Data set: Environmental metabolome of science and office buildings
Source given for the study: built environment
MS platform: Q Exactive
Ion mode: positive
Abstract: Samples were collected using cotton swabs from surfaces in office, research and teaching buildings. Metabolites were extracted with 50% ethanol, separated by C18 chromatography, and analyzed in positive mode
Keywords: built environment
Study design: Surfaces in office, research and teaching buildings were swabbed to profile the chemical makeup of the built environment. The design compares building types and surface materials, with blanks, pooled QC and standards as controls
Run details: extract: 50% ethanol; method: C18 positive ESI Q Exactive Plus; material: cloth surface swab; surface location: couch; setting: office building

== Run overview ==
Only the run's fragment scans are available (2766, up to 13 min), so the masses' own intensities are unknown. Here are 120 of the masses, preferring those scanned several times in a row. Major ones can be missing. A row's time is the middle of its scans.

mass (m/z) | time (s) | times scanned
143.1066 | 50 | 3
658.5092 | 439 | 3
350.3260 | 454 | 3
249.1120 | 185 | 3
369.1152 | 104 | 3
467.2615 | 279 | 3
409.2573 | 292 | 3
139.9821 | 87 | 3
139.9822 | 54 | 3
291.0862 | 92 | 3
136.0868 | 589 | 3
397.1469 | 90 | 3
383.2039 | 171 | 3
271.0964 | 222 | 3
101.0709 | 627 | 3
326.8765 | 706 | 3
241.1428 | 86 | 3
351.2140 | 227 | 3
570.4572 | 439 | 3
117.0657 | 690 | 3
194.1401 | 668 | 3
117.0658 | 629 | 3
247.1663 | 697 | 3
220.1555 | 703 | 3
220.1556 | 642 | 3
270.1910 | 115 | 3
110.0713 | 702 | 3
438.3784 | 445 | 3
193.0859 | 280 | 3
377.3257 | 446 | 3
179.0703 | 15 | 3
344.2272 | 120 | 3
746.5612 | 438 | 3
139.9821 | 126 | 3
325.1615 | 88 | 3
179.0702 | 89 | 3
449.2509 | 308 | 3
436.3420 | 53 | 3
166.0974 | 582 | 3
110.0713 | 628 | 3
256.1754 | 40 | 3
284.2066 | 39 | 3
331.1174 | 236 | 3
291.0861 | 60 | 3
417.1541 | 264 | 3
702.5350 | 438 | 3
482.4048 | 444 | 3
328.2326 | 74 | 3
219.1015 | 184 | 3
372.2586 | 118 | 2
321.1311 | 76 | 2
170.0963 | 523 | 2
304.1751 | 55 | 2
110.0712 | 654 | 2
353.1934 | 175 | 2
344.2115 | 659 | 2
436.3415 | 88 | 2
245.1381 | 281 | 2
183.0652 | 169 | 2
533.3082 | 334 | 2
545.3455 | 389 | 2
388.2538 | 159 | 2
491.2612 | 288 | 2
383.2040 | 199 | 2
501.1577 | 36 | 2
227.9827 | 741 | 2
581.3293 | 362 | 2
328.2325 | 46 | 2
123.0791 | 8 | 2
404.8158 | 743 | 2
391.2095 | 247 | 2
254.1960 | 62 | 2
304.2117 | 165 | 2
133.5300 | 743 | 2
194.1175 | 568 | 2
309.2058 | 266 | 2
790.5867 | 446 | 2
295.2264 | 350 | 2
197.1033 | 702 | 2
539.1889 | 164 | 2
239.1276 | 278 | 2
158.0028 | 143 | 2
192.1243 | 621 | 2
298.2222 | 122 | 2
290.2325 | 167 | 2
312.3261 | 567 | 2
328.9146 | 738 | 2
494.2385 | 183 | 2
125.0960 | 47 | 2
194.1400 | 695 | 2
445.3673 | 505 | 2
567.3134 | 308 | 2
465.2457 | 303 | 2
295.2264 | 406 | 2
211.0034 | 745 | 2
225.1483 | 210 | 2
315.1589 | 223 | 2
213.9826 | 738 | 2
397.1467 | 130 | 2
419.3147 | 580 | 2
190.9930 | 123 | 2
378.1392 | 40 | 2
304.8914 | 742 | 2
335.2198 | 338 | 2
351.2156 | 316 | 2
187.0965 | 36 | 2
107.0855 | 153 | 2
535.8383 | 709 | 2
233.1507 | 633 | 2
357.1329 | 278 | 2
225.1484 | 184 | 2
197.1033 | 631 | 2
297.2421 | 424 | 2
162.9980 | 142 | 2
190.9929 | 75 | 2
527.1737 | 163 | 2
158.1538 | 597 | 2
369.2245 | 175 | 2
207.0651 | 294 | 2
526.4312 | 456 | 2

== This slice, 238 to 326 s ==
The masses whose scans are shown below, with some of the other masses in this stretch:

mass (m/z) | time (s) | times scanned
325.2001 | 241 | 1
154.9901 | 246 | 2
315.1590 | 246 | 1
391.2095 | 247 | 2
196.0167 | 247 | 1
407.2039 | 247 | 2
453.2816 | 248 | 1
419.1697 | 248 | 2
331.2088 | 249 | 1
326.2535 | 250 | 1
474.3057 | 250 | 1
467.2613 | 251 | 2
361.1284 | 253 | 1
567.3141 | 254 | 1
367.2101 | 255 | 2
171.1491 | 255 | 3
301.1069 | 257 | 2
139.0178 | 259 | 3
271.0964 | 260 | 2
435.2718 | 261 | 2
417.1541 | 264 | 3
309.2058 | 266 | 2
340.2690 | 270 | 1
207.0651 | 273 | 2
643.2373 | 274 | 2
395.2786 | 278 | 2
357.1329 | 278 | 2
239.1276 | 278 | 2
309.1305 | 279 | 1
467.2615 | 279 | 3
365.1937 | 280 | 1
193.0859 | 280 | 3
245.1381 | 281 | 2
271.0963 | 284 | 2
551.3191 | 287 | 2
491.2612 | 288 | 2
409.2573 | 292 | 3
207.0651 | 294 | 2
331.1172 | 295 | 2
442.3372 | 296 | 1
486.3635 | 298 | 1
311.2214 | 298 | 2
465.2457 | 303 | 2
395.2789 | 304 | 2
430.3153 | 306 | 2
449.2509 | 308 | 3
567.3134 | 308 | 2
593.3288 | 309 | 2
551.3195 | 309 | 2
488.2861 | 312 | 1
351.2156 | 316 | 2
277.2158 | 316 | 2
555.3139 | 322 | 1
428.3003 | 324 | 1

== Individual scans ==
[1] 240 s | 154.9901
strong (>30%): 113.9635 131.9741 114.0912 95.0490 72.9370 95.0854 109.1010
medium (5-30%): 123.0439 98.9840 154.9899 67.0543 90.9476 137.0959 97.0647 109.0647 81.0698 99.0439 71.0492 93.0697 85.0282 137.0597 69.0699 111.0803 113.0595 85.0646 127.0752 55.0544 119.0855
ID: Likely iron adduct ion: FeC4H7N2O+. This scan alone may not settle the call.

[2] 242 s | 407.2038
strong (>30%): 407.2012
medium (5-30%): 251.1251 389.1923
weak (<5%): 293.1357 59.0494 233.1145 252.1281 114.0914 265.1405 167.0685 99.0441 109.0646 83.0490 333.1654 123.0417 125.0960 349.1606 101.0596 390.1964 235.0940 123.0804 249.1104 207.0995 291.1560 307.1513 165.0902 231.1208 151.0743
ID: Neutral losses: H2O to 389.1923. By mass alone: 109.0646 C7H9O+, 99.0441 C5H7O2+, 83.0490 C5H7O+, 59.0494 C3H7O+. Ranked ion formulas (unconfirmed): C20H32NaO7+ 0.65. If right, neutral C20H32O7, [M+Na]+. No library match.

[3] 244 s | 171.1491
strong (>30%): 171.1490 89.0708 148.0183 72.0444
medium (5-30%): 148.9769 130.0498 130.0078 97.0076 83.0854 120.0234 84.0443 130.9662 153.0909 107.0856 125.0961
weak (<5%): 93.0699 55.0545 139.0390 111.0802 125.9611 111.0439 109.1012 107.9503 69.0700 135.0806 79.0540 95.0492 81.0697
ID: Fragment formulas: 125.0961 C8H13O+, 107.0856 C8H11+, 89.0708 C3H9N2O+, 84.0443 C4H6NO+, 83.0854 C6H11+, 72.0444 C3H6NO+. Tentatively 3-Cyclohexyl-1,1-dimethylurea, CN(C)C(=O)NC1CCCCC1 or a related isomer (C9H18N2O, [M+H]+).

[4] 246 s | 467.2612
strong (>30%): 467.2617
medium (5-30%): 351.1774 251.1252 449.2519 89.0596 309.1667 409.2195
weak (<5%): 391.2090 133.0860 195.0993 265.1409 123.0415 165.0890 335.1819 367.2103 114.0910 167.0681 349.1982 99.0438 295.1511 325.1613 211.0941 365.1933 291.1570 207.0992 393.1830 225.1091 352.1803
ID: Neutral losses: H2O to 449.2519. Assigned ions: 449.2519 C23H38NaO7+, 351.1774 C17H28NaO6+, 251.1252 C12H20NaO4+. Ion C23H40NaO8+, likely [M+Na]+ of C23H40O8; structure open.

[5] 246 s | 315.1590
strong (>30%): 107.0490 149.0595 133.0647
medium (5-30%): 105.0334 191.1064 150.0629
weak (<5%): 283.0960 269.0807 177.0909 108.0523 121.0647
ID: Fragment formulas: 191.1064 C12H15O2+, 177.0909 C11H13O2+, 149.0595 C9H9O2+, 133.0647 C9H9O+, 107.0490 C7H7O+, 105.0334 C7H5O+. Likely Platyphyllonol, O=C(CCc1ccc(O)cc1)CC(O)CCc1ccc(O)cc1 or a close isomer (C19H22O4, [M+H]+).
Chance of each structure for C19H22O4 [M+H]+: 0.18 Platyphyllonol, O=C(CCc1ccc(O)cc1)CC(O)CCc1ccc(O)cc1 | 0.82 something else

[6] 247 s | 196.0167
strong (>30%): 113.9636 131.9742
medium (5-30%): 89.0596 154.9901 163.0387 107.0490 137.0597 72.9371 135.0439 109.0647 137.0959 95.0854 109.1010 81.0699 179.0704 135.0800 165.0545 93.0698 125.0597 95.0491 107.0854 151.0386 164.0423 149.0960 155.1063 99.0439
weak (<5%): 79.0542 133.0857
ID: Likely iron adduct ion: FeC6H10N3O+.

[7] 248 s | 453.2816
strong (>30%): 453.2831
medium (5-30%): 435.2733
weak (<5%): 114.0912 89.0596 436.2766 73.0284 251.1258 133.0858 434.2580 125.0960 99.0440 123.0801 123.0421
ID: Fragments: 251.1258 C12H20NaO4+, 133.0858 C6H13O3+, 125.0960 C8H13O+, 99.0440 C5H7O2+, 89.0596 C4H9O2+, 73.0284 C3H5O2+. Ion C23H42NaO7+, likely [M+Na]+ of C23H42O7; structure open.

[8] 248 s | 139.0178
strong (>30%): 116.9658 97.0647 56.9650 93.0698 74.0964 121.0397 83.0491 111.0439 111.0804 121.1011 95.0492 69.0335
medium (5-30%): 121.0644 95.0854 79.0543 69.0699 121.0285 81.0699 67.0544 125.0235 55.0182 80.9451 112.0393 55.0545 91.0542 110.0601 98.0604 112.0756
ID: By mass alone: 55.0545 C4H7+. No formula scored well. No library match.

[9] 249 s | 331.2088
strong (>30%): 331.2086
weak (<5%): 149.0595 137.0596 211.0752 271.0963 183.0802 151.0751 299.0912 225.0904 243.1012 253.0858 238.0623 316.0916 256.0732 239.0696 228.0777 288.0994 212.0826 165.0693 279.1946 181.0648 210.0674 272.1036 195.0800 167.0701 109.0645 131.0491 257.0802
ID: The ion is C15H32NaO6+. Another ion of the same compound would help confirm this.

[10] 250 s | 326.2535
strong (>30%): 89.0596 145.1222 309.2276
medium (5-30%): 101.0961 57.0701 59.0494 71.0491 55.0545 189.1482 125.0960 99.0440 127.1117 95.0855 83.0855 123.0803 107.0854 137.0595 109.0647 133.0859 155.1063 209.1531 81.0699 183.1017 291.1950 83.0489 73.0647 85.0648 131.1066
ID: Neutral losses: NH3 to 309.2276. Fragment formulas: 309.2276 C15H33O6+, 145.1222 C8H17O2+, 101.0961 C6H13O+, 89.0596 C4H9O2+, 59.0494 C3H7O+, 57.0701 C4H9+. Best ion formula, uncertain: C15H36NO6+.

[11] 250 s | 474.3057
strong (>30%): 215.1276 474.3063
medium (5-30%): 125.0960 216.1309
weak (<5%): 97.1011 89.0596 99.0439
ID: Fragments: 215.1276 C11H19O4+, 125.0960 C8H13O+, 97.1011 C7H13+. Best ion formula, uncertain: C24H44NO8+.

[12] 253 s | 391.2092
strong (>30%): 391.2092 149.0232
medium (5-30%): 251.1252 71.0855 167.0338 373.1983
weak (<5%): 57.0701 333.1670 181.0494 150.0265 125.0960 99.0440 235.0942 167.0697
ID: Neutral losses: H2O to 373.1983. Fragments: 251.1252 C12H20NaO4+, 149.0232 C8H5O3+, 71.0855 C5H11+. Ion C20H32NaO6+, likely [M+Na]+ of C20H32O6; structure open.

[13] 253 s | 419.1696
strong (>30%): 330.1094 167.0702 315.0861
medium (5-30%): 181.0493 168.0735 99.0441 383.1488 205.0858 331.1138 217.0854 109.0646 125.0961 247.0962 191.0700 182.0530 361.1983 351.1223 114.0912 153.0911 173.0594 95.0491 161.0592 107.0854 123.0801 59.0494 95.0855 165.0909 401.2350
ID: Neutral losses: 2 H2O to 383.1488. Fragment formulas: 383.1488 C22H23O6+, 315.0861 C17H15O6+, 205.0858 C12H13O3+, 181.0493 C9H9O4+, 167.0702 C9H11O3+, 99.0441 C5H7O2+. Tentatively syringaresinol, COc1cc(C2OCC3C(c4cc(OC)c(O)c(OC)c4)OCC23)cc(OC)c1O (C22H26O8, [M+H]+).
Chance of each structure for C22H26O8 [M+H]+: 0.60 syringaresinol, COc1cc(C2OCC3C(c4cc(OC)c(O)c(OC)c4)OCC23)cc(OC)c1O | 0.03 COc1cc(O)cc(OC)c1C1OCC2C(c3c(OC)cc(O)cc3OC)OCC12 | 0.37 something else

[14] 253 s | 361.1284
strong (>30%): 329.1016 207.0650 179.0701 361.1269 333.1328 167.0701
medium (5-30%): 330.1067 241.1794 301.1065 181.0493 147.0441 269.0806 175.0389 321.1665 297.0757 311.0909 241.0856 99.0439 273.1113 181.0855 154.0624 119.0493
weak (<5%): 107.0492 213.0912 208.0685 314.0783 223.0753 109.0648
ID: Neutral losses: CO to 333.1328, CH4O to 329.1016, C2H4O2 to 301.1065. Fragment formulas: 329.1016 C18H17O6+, 207.0650 C11H11O4+. Ion C19H21O7+, likely [M+H]+ of C19H20O7; structure open.

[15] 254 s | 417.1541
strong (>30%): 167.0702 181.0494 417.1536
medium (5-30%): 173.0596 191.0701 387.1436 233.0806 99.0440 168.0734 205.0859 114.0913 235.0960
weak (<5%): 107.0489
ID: Neutral losses: CH2O to 387.1436. Fragment formulas: 191.0701 C11H11O3+, 181.0494 C9H9O4+, 173.0596 C11H9O2+, 167.0702 C9H11O3+. Tentatively Ciwujiatone, COc1cc(C(=O)C2COC(c3cc(OC)c(O)c(OC)c3)C2CO)cc(OC)c1O (C22H26O9, [M+H-H2O]+).
Chance of each structure for C22H26O9 [M+H-H2O]+: 0.57 Ciwujiatone, COc1cc(C(=O)C2COC(c3cc(OC)c(O)c(OC)c3)C2CO)cc(OC)c1O | 0.03 COc1cc(C2OCC3C2COC3(O)c2cc(OC)c(O)c(OC)c2)cc(OC)c1O (in silico) | 0.40 something else

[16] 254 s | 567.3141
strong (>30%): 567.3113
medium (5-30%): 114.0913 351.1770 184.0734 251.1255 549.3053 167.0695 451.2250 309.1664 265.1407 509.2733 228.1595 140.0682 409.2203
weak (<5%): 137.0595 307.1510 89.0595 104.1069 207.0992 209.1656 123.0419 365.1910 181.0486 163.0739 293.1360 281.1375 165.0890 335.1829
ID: By mass alone: 114.0913 C6H12NO+, 104.1069 C5H14NO+, 89.0595 C4H9O2+. Often a marker: 104.1069 (choline), 89.0595 (polyethylene glycol unit); isomers are possible. No formula scored well. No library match.

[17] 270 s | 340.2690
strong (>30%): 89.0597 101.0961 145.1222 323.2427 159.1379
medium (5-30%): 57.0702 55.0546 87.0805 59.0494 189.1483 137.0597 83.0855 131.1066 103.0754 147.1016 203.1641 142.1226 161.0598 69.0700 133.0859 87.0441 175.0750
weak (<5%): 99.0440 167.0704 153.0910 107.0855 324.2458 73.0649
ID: Fragments: 323.2427 C16H35O6+, 145.1222 C8H17O2+, 101.0961 C6H13O+, 89.0597 C4H9O2+. Ion C16H38NO6+, likely [M+NH4]+ of C16H34O6; structure open. Likely class: Organooxygen compounds.

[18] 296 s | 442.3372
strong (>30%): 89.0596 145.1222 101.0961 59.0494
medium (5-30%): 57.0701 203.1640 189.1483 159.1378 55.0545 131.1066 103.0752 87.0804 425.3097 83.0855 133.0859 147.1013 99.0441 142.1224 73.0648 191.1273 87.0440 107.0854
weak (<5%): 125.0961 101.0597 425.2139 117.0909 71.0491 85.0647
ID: Assigned product ions: 145.1222 C8H17O2+, 101.0961 C6H13O+, 89.0596 C4H9O2+, 59.0494 C3H7O+. Ion C21H48NO8+, likely [M+NH4]+ of C21H44O8; structure open.
Chance of each structure for C21H44O8 [M+NH4]+: 0.07 CCCCOCCOCCOCCOCCOCCOCCOCCOCCC (in silico) | 0.05 CCCCOCCOCCOCCOCCOCCOCCOCCOC(C)C | 0.88 something else

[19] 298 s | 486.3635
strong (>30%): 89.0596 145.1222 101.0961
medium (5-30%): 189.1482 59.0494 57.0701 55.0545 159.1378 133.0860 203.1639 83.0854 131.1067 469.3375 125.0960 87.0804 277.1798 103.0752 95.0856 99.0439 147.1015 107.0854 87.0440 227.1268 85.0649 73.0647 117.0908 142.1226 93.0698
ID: Peaks explained: 189.1482 C10H21O3+, 145.1222 C8H17O2+, 101.0961 C6H13O+, 89.0596 C4H9O2+. Ion C23H52NO9+, likely [M+NH4]+ of C23H48O9; structure open.
Chance of each structure for C23H48O9 [M+NH4]+: 0.11 CCCCOCCOCCOCCOCCOCCOCCOCCOCCOC(C)C | 0.06 CCCCOCCOCCOCCOCCOCC(O)COCCOCCOCCCC | 0.03 CCCCOCCOCCOCCOCCOCCOCCOCCOCCOCCC (in silico) | 0.80 something else

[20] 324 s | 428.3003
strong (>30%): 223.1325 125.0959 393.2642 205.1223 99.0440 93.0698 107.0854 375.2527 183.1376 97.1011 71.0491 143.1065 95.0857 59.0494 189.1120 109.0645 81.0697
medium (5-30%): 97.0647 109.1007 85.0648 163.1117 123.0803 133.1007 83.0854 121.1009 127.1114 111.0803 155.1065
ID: Fragment formulas: 393.2642 C23H37O5+, 223.1325 C13H19O3+, 125.0959 C8H13O+. Best ion formula, uncertain: C23H42NO6+.

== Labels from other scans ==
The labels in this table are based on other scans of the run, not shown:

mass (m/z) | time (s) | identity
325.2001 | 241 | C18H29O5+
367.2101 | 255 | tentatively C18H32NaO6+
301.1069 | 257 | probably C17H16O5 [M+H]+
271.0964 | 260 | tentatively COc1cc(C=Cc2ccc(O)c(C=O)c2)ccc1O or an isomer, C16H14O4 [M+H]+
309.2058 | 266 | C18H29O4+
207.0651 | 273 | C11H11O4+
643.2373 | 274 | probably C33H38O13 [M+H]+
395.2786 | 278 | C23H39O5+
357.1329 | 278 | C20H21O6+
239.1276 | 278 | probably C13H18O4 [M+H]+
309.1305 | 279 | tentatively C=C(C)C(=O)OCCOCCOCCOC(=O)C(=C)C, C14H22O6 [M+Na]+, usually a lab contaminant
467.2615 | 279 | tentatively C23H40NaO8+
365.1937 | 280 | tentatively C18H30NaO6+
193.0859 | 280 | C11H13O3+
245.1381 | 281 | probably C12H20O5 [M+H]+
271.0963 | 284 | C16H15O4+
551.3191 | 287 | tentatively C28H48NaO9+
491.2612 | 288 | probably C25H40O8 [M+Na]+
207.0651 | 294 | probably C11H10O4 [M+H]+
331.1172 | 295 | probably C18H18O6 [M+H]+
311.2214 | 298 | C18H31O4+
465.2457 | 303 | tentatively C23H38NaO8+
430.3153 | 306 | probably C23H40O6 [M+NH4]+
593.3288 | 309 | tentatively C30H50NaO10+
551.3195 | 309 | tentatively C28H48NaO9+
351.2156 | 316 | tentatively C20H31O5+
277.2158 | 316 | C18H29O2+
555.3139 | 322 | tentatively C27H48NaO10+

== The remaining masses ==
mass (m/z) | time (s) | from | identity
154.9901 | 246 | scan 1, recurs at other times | probably an iron adduct ion (perhaps background, or a peak's tail)
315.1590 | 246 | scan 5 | likely Platyphyllonol or an isomer, C19H22O4 [M+H]+
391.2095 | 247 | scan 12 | probably C20H32O6 [M+Na]+
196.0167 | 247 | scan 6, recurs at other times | probably an iron adduct ion (perhaps background, or a peak's tail)
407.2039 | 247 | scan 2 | unassigned
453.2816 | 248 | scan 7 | probably C23H42O7 [M+Na]+
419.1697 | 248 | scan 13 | tentatively syringaresinol, C22H26O8 [M+H]+
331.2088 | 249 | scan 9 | probably C15H32NaO6+
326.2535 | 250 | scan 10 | tentatively C15H36NO6+
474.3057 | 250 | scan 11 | tentatively C24H44NO8+
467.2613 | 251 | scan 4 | probably C23H40O8 [M+Na]+
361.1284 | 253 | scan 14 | probably C19H20O7 [M+H]+
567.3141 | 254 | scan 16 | unassigned
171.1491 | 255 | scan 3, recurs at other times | tentatively 3-Cyclohexyl-1,1-dimethylurea or an isomer, C9H18N2O [M+H]+ (perhaps background, or a peak's tail)
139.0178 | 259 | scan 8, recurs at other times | unassigned (perhaps background, or a peak's tail)
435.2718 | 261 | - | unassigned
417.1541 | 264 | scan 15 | tentatively Ciwujiatone, C22H26O9 [M+H-H2O]+
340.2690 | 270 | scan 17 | probably C16H34O6 [M+NH4]+
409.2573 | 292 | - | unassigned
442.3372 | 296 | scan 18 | probably C21H44O8 [M+NH4]+
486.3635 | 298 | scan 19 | probably C23H48O9 [M+NH4]+
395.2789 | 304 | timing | probably [M+H-H2O]+ of the molecule that gives 430.3153 (C23H40O6)
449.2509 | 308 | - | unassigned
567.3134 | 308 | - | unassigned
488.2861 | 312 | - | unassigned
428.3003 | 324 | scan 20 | tentatively C23H42NO6+

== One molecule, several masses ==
- At 306 s, 2 masses probably come from one molecule, C23H40O6: 430.3153 [M+NH4]+ and 395.2789 [M+H-H2O]+.